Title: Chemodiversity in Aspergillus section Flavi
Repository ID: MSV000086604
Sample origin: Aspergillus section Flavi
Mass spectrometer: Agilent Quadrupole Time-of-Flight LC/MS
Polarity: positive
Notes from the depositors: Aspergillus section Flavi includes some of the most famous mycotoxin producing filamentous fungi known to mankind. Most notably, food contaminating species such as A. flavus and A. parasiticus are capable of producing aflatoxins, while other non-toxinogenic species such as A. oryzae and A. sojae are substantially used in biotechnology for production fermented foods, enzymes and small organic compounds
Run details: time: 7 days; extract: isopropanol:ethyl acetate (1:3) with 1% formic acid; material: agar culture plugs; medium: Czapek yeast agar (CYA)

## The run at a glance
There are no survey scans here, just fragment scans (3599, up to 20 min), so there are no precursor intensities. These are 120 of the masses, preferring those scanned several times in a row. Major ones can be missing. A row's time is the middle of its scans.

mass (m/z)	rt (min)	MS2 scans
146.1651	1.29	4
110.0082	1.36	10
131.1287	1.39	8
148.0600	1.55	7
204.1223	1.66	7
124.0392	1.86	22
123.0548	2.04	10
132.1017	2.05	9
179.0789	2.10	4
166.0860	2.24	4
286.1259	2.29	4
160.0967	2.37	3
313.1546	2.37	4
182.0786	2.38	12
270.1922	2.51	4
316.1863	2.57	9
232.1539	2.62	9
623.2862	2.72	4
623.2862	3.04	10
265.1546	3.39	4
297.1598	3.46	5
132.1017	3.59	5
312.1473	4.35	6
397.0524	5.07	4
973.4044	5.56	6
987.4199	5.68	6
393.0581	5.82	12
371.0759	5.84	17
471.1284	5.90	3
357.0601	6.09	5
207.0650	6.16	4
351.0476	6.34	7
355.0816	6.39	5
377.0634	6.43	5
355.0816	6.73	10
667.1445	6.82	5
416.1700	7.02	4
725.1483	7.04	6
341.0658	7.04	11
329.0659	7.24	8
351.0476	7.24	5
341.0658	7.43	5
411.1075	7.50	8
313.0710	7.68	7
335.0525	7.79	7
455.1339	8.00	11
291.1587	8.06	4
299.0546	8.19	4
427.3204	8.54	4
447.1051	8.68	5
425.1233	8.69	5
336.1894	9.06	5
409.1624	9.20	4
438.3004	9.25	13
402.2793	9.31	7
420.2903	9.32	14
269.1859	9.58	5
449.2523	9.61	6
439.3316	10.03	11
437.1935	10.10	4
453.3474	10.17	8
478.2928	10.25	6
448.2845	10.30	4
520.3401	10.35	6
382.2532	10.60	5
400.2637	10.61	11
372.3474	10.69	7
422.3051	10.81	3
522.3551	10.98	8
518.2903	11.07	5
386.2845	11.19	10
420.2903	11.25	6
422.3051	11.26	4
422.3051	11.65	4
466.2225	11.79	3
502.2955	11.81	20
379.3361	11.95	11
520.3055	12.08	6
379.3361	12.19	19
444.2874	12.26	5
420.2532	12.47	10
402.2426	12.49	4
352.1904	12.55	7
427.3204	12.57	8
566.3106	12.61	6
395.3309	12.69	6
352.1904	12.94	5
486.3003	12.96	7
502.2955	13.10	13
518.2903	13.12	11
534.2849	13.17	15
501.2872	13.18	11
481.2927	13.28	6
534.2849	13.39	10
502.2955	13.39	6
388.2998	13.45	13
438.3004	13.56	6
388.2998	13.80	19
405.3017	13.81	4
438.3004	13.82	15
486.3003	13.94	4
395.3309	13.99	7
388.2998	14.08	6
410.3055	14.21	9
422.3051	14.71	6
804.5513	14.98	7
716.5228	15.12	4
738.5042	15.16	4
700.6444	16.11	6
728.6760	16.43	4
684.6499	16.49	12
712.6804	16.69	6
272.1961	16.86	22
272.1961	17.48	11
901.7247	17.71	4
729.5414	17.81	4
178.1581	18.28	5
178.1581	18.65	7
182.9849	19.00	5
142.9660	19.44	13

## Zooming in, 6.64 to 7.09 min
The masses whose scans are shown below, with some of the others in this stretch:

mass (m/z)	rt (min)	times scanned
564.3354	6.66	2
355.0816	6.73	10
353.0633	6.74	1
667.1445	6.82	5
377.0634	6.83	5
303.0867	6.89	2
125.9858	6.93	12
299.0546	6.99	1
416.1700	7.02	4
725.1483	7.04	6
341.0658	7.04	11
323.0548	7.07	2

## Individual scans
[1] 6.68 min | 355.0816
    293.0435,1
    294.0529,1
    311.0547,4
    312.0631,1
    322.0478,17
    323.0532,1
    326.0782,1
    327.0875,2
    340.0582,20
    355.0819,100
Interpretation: Likely formula C19H14O7 ([M+H]+, ion C19H15O7+). (p = 0.97).
Chance of each structure for C19H14O7 [M+H]+:
COc1c2c(c3oc4cccc(O)c4c(=O)c3c1OC)C1C=COC1O2, p=16%
COc1ccc(O)c2c(=O)c3c(OC)c4c(cc3oc12)C1C=COC1O4, p=7%
COc1cccc2oc3c4c(c(O)c(OC)c3c(=O)c12)OC1OC=CC41 (in silico), p=6%
COc1c(O)ccc2oc3c4c(cc(OC)c3c(=O)c12)OC1OC=CC41 (in silico), p=4%
other, p=67%
Annotated peaks:
311.0547 C17H11O6+ (C2H4O lost)
322.0478 C18H10O6+•
340.0582 C18H12O7+•
355.0819 C19H15O7+ precursor

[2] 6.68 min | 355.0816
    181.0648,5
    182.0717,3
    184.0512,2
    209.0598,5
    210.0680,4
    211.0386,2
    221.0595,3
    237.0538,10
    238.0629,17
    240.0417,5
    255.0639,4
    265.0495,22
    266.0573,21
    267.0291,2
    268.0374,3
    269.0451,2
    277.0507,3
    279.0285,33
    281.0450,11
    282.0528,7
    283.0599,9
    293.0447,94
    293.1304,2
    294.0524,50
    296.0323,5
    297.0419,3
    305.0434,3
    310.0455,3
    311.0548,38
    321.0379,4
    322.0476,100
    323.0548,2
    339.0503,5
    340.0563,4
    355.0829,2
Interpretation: Likely formula C19H14O7 ([M+H]+, ion C19H15O7+). (p = 0.99).
Annotated peaks:
181.0648 C13H9O+
209.0598 C14H9O2+
237.0538 C15H9O3+
238.0629 C15H10O3+•
255.0639 C15H11O4+
265.0495 C16H9O4+ (C3H6O3 lost)
266.0573 C16H10O4+•
281.0450 C16H9O5+ (C3H6O2 lost)
283.0599 C16H11O5+ (C3H4O2 lost)
293.0447 C17H9O5+ (C2H6O2 lost)
294.0524 C17H10O5+•
311.0548 C17H11O6+ (C2H4O lost)
322.0476 C18H10O6+•
339.0503 C18H11O7+ (CH4 lost)
355.0829 C19H15O7+ precursor

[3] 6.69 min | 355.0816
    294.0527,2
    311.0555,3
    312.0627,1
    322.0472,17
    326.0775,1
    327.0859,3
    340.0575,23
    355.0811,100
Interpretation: Likely formula C19H14O7 ([M+H]+, ion C19H15O7+). (p = 0.97).
Chance of each structure for C19H14O7 [M+H]+:
COc1c2c(c3oc4cccc(O)c4c(=O)c3c1OC)C1C=COC1O2, p=16%
COc1ccc(O)c2c(=O)c3c(OC)c4c(cc3oc12)C1C=COC1O4, p=7%
COc1cccc2oc3c4c(c(O)c(OC)c3c(=O)c12)OC1OC=CC41 (in silico), p=6%
COc1c(O)ccc2oc3c4c(cc(OC)c3c(=O)c12)OC1OC=CC41 (in silico), p=4%
other, p=67%
Annotated peaks:
311.0555 C17H11O6+ (C2H4O lost)
322.0472 C18H10O6+•
327.0859 C18H15O6+ (CO lost)
340.0575 C18H12O7+•
355.0811 C19H15O7+ precursor

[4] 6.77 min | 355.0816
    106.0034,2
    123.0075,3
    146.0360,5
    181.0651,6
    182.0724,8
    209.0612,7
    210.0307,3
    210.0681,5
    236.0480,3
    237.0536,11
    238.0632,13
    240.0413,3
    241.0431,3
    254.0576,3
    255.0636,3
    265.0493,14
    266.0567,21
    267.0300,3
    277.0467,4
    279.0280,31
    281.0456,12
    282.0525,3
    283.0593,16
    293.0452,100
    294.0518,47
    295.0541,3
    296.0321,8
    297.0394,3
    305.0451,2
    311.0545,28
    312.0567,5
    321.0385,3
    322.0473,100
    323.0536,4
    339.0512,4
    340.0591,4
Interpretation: Likely formula C19H14O7 ([M+H]+, ion C19H15O7+). (p = 0.98).
Annotated peaks:
181.0651 C13H9O+
237.0536 C15H9O3+
265.0493 C16H9O4+ (C3H6O3 lost)
266.0567 C16H10O4+•
283.0593 C16H11O5+ (C3H4O2 lost)
294.0518 C17H10O5+•
311.0545 C17H11O6+ (C2H4O lost)
322.0473 C18H10O6+•

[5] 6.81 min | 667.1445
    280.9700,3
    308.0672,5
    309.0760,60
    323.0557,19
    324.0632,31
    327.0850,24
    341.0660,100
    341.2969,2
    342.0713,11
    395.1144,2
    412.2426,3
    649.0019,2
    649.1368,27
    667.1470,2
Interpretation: Likely formula C36H26O13 ([M+H]+, ion C36H27O13+). (p = 0.86).
Annotated peaks:
309.0760 C18H13O5+
323.0557 C18H11O6+
324.0632 C18H12O6+•
327.0850 C18H15O6+
341.0660 C18H13O7+
667.1470 C36H27O13+ precursor

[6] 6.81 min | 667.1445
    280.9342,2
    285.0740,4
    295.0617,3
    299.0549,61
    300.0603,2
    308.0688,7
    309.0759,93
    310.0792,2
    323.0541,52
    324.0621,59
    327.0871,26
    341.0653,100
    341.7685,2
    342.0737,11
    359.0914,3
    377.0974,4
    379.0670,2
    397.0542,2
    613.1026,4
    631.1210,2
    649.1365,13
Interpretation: Likely formula C36H26O13 ([M+H]+, ion C36H27O13+). (p = 0.86).
Annotated peaks:
299.0549 C16H11O6+
309.0759 C18H13O5+
323.0541 C18H11O6+
324.0621 C18H12O6+•
341.0653 C18H13O7+
342.0737 C18H14O7+•

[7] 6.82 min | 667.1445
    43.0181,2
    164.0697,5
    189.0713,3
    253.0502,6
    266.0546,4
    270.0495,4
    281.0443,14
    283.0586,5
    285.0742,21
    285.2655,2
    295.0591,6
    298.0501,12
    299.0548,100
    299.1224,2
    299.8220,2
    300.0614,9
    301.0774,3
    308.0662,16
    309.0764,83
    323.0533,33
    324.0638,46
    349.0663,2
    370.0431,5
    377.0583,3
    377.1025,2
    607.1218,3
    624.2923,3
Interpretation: Likely formula C36H26O13 ([M+H]+, ion C36H27O13+). A better scan would help confirm this. (p = 0.81).
Annotated peaks:
281.0443 C16H9O5+
283.0586 C16H11O5+
285.0742 C16H13O5+
295.0591 C17H11O5+
299.0548 C16H11O6+
308.0662 C18H12O5+•
309.0764 C18H13O5+
323.0533 C18H11O6+

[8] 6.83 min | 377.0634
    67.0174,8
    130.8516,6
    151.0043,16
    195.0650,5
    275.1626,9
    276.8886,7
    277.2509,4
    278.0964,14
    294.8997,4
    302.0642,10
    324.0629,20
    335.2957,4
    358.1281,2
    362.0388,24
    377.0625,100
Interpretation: Tentative composition C19H14NaO7+. A better scan would help confirm this.

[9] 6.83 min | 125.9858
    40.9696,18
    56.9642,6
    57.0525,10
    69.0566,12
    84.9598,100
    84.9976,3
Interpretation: Reads as inorganic or metal-containing ion. (p = 0.80)

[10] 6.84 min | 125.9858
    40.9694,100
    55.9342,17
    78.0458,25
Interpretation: Reads as inorganic or metal-containing ion. (p = 0.65)

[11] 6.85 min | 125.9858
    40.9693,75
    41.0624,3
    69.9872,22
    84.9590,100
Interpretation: Reads as inorganic or metal-containing ion. (p = 0.65)

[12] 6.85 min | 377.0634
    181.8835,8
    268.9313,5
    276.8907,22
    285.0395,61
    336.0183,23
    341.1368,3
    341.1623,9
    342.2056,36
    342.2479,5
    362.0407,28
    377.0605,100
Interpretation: Tentative composition C19H14NaO7+. A better scan would help confirm this.

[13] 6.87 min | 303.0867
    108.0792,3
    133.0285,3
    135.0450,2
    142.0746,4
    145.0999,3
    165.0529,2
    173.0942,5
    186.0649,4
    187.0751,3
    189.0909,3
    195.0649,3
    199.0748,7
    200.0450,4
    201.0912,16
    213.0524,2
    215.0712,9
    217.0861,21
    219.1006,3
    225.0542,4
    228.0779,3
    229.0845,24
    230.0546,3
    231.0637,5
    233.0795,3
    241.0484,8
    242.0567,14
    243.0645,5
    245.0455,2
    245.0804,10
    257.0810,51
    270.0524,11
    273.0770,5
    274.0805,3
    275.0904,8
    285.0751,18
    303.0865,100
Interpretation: Likely formula C16H14O6 ([M+H]+, ion C16H15O6+). (p = 0.96).
Annotated peaks:
133.0285 C8H5O2+
187.0751 C12H11O2+
189.0909 C12H13O2+
195.0649 C10H11O4+
199.0748 C13H11O2+
201.0912 C13H13O2+
217.0861 C13H13O3+ (C3H2O3 lost)
219.1006 C13H15O3+ (C3O3 lost)
225.0542 C14H9O3+ (C2H6O3 lost)
229.0845 C14H13O3+ (C2H2O3 lost)
233.0795 C13H13O4+ (C3H2O2 lost)
241.0484 C14H9O4+ (C2H6O2 lost)
242.0567 C14H10O4+•
243.0645 C14H11O4+ (C2H4O2 lost)
245.0804 C14H13O4+ (C2H2O2 lost)
257.0810 C15H13O4+ (CH2O2 lost)
270.0524 C15H10O5+•
275.0904 C15H15O5+ (CO lost)
285.0751 C16H13O5+ (H2O lost)
303.0865 C16H15O6+ precursor

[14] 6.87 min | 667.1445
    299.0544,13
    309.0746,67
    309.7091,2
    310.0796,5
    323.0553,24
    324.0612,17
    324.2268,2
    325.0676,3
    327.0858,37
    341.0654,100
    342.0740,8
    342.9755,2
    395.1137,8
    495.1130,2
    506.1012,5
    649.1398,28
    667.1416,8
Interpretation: Likely formula C36H26O13 ([M+H]+, ion C36H27O13+). (p = 0.86).
Annotated peaks:
299.0544 C16H11O6+
309.0746 C18H13O5+
323.0553 C18H11O6+
324.0612 C18H12O6+•
327.0858 C18H15O6+
341.0654 C18H13O7+
667.1416 C36H27O13+ precursor

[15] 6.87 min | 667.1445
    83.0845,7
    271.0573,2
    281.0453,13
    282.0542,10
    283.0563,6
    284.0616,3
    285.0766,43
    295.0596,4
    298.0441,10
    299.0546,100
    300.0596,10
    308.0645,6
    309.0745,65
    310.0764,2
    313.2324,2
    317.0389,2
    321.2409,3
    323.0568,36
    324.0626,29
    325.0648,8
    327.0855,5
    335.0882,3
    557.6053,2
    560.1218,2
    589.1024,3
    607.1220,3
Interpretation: Ion formula C36H27O13+; adduct and structure open. A better scan would help confirm this. (p = 0.94).
Annotated peaks:
83.0845 C6H11+
299.0546 C16H11O6+
309.0745 C18H13O5+
324.0626 C18H12O6+•
327.0855 C18H15O6+

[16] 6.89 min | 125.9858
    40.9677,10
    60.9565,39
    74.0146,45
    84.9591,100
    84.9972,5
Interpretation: Reads as inorganic or metal-containing ion. (p = 0.65)

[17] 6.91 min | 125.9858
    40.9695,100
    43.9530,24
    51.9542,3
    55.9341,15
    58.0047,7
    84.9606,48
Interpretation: Reads as inorganic or metal-containing ion. (p = 0.80)

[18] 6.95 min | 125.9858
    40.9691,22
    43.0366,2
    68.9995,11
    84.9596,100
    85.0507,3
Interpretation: Reads as inorganic or metal-containing ion. (p = 0.65)

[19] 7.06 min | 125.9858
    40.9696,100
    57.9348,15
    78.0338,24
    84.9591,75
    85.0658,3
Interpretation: Reads as inorganic or metal-containing ion. A better scan would help confirm this. (p = 0.78)

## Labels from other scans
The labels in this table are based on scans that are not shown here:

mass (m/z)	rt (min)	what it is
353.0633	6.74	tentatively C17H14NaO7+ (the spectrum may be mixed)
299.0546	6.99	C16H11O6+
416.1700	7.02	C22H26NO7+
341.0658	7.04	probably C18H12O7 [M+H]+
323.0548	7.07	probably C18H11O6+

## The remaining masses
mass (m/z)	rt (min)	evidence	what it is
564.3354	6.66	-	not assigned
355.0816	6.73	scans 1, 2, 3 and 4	probably C19H14O7 [M+H]+
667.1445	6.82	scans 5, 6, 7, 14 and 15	probably C36H26O13 [M+H]+
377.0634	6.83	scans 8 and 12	tentatively C19H14NaO7+
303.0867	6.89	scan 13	probably C16H14O6 [M+H]+
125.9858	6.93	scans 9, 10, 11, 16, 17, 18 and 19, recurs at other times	probably an inorganic or metal-containing ion (perhaps background, or a peak's tail)
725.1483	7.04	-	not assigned